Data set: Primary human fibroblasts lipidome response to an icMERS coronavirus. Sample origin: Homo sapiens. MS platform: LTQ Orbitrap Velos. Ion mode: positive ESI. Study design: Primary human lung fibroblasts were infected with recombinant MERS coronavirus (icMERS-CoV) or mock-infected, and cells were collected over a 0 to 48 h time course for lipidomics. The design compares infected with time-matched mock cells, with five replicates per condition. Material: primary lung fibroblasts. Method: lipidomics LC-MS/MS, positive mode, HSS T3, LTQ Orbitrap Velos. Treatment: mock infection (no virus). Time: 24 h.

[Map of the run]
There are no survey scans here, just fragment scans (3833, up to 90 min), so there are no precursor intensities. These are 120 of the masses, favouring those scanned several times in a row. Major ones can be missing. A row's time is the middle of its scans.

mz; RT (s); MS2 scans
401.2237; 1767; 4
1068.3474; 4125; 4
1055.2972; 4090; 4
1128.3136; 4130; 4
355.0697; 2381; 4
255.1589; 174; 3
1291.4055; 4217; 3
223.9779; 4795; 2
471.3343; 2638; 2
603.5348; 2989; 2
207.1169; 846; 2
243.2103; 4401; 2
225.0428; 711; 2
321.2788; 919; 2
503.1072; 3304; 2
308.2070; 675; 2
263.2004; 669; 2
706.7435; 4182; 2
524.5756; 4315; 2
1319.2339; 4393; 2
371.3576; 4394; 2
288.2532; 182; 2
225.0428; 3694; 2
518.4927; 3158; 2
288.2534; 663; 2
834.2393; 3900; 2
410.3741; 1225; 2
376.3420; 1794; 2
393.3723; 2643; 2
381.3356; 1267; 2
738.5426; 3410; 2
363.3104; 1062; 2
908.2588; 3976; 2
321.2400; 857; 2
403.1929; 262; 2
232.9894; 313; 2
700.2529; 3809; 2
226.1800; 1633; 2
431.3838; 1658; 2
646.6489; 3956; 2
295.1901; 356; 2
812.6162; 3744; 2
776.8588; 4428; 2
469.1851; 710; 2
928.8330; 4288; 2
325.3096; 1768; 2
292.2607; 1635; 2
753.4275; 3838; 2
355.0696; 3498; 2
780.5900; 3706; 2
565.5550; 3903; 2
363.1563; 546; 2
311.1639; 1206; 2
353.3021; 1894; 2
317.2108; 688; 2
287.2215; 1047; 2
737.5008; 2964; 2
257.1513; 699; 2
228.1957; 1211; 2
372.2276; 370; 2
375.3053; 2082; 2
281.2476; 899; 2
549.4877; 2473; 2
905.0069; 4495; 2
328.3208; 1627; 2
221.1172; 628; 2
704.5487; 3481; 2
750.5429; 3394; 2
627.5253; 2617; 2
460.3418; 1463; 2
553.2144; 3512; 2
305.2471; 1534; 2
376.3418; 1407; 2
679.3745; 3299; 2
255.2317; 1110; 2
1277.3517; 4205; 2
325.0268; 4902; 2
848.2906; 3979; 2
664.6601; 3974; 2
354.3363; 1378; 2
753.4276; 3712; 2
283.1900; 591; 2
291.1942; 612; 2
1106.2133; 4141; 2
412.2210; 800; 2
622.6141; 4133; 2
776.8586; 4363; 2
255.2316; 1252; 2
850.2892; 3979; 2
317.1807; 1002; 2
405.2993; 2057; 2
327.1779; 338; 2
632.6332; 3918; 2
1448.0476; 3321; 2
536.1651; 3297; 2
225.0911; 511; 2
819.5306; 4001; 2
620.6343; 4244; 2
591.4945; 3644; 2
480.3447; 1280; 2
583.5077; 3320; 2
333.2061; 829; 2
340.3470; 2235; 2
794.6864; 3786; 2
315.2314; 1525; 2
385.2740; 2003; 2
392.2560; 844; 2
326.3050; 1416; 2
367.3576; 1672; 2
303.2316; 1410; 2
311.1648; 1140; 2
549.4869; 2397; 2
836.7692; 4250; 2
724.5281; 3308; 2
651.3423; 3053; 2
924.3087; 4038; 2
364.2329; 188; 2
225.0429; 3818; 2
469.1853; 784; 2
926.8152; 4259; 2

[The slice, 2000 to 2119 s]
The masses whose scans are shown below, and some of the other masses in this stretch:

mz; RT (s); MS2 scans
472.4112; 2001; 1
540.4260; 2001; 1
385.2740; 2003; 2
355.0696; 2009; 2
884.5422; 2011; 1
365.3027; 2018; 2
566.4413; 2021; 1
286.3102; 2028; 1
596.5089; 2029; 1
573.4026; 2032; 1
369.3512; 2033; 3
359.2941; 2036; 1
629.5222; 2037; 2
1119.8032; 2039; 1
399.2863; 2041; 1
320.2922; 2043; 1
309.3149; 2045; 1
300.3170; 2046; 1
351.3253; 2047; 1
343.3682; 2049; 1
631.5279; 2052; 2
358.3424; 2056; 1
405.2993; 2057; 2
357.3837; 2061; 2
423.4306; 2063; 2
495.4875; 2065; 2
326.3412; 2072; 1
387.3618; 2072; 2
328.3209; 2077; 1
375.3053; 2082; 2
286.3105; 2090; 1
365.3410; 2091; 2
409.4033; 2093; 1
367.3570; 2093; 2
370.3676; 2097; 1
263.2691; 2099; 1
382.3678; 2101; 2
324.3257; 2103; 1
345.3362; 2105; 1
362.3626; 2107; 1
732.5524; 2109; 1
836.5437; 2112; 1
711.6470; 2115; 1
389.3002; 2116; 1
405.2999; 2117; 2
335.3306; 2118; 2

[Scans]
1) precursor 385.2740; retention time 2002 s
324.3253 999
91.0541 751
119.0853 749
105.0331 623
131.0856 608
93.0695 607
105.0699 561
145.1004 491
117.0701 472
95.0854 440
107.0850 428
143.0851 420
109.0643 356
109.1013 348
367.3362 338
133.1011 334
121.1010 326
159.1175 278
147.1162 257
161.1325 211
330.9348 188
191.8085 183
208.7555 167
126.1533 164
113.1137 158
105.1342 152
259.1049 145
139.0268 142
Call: Ion formula probably C25H37O3+.
Assigned peaks: 161.1325: C12H17+; 159.1175: C12H15+; 147.1162: C11H15+; 145.1004: C11H13+; 143.0851: C11H11+; 133.1011: C10H13+; 131.0856: C10H11+; 121.1010: C9H13+; 119.0853: C9H11+; 117.0701: C9H9+; 109.1013: C8H13+; 109.0643: C7H9O+; 107.0850: C8H11+; 105.0699: C8H9+; 105.0331: C7H5O+; 95.0854: C7H11+; 93.0695: C7H9+; 91.0541: C7H7+

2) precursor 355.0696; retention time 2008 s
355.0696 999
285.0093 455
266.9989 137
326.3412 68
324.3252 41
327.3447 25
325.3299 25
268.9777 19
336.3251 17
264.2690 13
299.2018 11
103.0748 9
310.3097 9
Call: Likely siloxane background ion.

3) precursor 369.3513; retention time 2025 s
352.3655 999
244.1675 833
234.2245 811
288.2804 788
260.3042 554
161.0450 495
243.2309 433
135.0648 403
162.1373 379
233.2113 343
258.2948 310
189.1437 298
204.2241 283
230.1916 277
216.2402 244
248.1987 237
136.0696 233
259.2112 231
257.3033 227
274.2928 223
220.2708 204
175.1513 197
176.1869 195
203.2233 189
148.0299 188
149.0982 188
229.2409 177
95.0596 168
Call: Composition C27H45+; not identified further. This scan alone may not settle the call. Much of the strong signal is not assigned to this ion.

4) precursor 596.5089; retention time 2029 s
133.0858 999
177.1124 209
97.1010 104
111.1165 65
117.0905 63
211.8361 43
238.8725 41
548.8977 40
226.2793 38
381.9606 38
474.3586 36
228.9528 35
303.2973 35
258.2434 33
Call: [M+NH4]+ of C32H66O8; a weak lead is CCCCCCCCCCCCCCCCCCOCCOCCOCCOCCOCCOCCOCCO or something close to it. Likely class: Organooxygen compounds.
Assigned peaks: 117.0905: C6H13O2+; 111.1165: C8H15+; 97.1010: C7H13+
Candidates for C32H66O8 [M+NH4]+, with the chance of each: CCCCCCCCCCCCCCCCCCOCCOCCOCCOCCOCCOCCOCCO: 38%; something else: 62%

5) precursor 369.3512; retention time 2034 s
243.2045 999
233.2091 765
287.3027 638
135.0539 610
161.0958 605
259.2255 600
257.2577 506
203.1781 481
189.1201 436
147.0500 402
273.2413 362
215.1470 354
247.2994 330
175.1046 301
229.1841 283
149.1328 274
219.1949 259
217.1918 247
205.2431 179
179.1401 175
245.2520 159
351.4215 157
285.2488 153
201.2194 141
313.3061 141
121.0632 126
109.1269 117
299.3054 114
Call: Composition C27H45+; not identified further. This scan alone may not settle the call. Much of the strong signal is not assigned to this ion.

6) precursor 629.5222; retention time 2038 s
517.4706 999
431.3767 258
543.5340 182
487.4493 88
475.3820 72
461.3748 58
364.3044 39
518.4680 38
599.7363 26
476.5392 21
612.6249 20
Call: Likely inorganic or metal-containing ion. This scan alone may not settle the call.

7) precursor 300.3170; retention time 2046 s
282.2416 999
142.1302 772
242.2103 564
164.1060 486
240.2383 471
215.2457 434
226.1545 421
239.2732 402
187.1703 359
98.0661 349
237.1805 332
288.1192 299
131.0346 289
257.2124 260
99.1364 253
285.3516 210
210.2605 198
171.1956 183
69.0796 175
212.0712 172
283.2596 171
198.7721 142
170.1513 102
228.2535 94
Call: Ion formula probably C19H40NO+. What was isolated is the M+2 isotope of that ion.

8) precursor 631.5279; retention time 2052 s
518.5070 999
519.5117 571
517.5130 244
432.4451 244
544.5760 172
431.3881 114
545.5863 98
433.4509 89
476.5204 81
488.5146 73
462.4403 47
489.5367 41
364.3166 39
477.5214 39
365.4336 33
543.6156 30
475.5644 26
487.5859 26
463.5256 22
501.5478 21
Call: Likely inorganic or metal-containing ion.

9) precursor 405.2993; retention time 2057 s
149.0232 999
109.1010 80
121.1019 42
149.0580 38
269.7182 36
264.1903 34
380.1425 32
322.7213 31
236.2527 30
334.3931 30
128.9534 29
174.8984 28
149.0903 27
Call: Low-mass fragments fit 109.1010 C8H13+. Candidate ion formulas, none certain: C25H41O4+, score 0.27. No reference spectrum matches.

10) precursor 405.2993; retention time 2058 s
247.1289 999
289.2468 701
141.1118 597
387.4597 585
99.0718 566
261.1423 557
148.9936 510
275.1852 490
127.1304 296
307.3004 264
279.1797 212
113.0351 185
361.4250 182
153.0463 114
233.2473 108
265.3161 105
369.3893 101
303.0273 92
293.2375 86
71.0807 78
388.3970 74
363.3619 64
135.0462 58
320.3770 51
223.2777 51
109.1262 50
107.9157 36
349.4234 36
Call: Ion formula probably C25H41O4+. This scan alone may not settle the call. Much of the strong signal is not assigned to this ion.

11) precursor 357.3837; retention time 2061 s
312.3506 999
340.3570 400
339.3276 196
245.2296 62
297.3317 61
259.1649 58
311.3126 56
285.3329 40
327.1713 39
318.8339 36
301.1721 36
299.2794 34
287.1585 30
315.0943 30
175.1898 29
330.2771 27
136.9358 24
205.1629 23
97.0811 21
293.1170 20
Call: Ion formula probably C22H49N2O+.
Assigned peaks: 340.3570: C22H46NO+ loss of NH3

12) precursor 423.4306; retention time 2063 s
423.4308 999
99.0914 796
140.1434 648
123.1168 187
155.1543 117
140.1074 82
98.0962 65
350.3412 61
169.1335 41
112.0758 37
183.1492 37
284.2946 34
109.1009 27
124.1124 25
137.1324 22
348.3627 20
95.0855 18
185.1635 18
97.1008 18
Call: [M+H]+ of C27H54N2O; a weak lead is N-(2,2,6,6-tetramethylpiperidin-4-yl)octadecanamide, CCCCCCCCCCCCCCCCCC(=O)NC1CC(C)(C)NC(C)(C)C1 or something close to it.
Assigned peaks: 423.4308: C27H55N2O+ (precursor); 350.3412: C23H44NO+ loss of C4H11N; 284.2946: C18H38NO+; 183.1492: C10H19N2O+; 169.1335: C9H17N2O+; 155.1543: C9H19N2+; 140.1434: C9H18N+; 140.1074: C8H14NO+; 123.1168: C9H15+; 112.0758: C6H10NO+; 99.0914: C5H11N2+; 98.0962: C6H12N+

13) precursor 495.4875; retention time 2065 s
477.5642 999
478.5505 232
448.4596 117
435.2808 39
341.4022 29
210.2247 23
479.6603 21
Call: Composition C31H63N2O2+; not identified further. This scan alone may not settle the call. Much of the strong signal is not assigned to this ion.

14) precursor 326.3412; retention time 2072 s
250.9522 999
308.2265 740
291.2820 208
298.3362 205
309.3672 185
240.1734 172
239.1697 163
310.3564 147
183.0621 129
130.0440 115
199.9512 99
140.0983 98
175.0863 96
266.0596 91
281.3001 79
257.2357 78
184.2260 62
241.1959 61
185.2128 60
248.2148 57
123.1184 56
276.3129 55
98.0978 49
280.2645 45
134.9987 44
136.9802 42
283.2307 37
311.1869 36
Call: Ion formula probably C21H44NO+. This scan alone may not settle the call. Much of the strong signal is not assigned to this ion.

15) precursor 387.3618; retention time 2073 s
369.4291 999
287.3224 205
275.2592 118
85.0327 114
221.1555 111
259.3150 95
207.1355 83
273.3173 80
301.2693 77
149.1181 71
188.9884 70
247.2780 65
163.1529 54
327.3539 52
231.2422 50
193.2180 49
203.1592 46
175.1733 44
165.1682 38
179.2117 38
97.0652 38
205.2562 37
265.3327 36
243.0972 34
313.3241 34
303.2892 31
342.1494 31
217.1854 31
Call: Composition C27H47O+; not identified further. This scan alone may not settle the call. Much of the strong signal is not assigned to this ion.

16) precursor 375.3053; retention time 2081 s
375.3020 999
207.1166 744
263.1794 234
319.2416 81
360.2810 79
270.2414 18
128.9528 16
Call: Mass differences fit C4H8 to 319.2416. Candidate ion formulas, none certain: C28H39+, score 0.69. Under C28H39+: assigned ions: 319.2416 C24H31+, 263.1794 C20H23+, 207.1166 C16H15+. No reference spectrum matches.

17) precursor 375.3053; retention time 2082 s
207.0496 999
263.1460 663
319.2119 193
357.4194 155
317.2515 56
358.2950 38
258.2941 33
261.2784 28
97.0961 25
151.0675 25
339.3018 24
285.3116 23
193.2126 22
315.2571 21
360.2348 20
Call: Ion formula probably C28H39+. This scan alone may not settle the call. Much of the strong signal is not assigned to this ion.

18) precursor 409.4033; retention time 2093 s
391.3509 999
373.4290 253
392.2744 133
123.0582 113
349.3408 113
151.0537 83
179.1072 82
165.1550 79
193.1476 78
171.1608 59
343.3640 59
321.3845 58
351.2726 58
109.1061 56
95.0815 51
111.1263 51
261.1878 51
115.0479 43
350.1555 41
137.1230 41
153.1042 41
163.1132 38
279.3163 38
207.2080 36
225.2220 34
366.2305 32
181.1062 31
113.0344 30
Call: Composition C27H53O2+; not identified further. This scan alone may not settle the call. Much of the strong signal is not assigned to this ion.

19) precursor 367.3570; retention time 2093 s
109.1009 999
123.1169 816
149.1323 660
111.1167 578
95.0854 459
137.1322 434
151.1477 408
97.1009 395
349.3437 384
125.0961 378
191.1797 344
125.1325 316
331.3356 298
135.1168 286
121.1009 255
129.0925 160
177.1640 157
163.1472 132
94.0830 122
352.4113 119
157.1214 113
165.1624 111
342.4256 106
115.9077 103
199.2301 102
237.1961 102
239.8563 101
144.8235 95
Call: Tentatively the lipid FA 24:1 (C24H46O2, [M+H]+). This scan alone may not settle the call.
Assigned peaks: 331.3356: C24H43+ loss of 2 H2O; 191.1797: C14H23+; 177.1640: C13H21+; 163.1472: C12H19+; 157.1214: C9H17O2+; 151.1477: C11H19+; 149.1323: C11H17+; 137.1322: C10H17+; 135.1168: C10H15+; 125.1325: C9H17+; 125.0961: C8H13O+; 123.1169: C9H15+; 121.1009: C9H13+; 111.1167: C8H15+; 109.1009: C8H13+; 97.1009: C7H13+; 95.0854: C7H11+

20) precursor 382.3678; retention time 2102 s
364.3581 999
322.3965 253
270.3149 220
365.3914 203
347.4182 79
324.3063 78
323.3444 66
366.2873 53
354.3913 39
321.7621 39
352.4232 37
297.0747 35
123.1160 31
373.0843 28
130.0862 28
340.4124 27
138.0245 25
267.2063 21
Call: C24H48NO2+; most likely C24H47NO2 as [M+H]+. No structure assigned.
Assigned peaks: 364.3581: C24H46NO+ loss of H2O; 270.3149: C18H40N+

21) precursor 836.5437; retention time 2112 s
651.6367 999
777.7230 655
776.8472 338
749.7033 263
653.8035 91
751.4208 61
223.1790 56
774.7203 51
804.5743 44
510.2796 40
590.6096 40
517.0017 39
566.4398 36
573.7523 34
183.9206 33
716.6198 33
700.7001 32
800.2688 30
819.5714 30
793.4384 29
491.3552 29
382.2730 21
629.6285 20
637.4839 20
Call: Ion formula probably C46H79NO10P+. Much of the strong signal is not assigned to this ion.

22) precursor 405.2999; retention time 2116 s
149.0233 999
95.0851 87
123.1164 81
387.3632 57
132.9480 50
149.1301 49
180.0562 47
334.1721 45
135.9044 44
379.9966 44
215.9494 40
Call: Ion formula probably C25H41O4+. Likely class: Benzene and substituted derivatives.
Assigned peaks: 149.0233: C8H5O3+; 123.1164: C9H15+; 95.0851: C7H11+

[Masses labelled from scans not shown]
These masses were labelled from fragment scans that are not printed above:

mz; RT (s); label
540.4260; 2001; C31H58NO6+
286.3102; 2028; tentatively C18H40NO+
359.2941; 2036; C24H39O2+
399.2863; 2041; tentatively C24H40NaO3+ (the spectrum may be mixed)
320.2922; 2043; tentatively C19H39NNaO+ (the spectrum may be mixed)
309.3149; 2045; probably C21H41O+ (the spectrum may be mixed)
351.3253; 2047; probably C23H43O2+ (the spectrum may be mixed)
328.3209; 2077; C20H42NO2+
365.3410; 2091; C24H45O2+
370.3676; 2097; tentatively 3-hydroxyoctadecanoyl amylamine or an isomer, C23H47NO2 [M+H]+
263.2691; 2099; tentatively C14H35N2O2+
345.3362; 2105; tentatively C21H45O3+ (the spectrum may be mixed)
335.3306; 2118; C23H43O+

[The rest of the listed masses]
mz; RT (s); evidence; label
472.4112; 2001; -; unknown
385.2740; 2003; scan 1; tentatively C25H37O3+
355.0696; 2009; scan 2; probably a siloxane background ion
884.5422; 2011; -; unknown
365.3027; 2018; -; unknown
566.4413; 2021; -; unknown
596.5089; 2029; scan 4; tentatively CCCCCCCCCCCCCCCCCCOCCOCCOCCOCCOCCOCCOCCO or an isomer, C32H66O8 [M+NH4]+, usually a lab contaminant
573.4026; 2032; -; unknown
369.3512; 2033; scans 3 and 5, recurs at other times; probably C27H45+ (the spectrum may be mixed) (perhaps background, or a peak's tail)
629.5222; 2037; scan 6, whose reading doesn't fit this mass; unknown
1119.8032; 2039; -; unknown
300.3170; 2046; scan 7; perhaps an isotope peak of C19H40NO+
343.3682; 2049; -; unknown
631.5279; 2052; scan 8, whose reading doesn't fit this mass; unknown
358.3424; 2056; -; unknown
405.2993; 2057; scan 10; tentatively C25H41O4+ (the spectrum may be mixed)
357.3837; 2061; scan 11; tentatively C22H49N2O+
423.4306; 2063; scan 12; tentatively N-(2,2,6,6-tetramethylpiperidin-4-yl)octadecanamide or an isomer, C27H54N2O [M+H]+, usually a lab contaminant
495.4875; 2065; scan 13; probably C31H63N2O2+ (the spectrum may be mixed)
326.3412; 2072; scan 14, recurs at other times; tentatively C21H44NO+ (the spectrum may be mixed) (perhaps background, or a peak's tail)
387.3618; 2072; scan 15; probably C27H47O+ (the spectrum may be mixed)
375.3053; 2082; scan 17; tentatively C28H39+ (the spectrum may be mixed)
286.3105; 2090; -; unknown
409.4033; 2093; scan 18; probably C27H53O2+ (the spectrum may be mixed)
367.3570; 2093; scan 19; tentatively FA 24:1, C24H46O2 [M+H]+
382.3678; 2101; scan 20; probably C24H47NO2 [M+H]+
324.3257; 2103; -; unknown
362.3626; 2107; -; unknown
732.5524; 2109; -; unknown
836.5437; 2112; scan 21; tentatively C46H79NO10P+ (the spectrum may be mixed)
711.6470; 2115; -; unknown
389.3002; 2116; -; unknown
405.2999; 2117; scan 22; tentatively C25H41O4+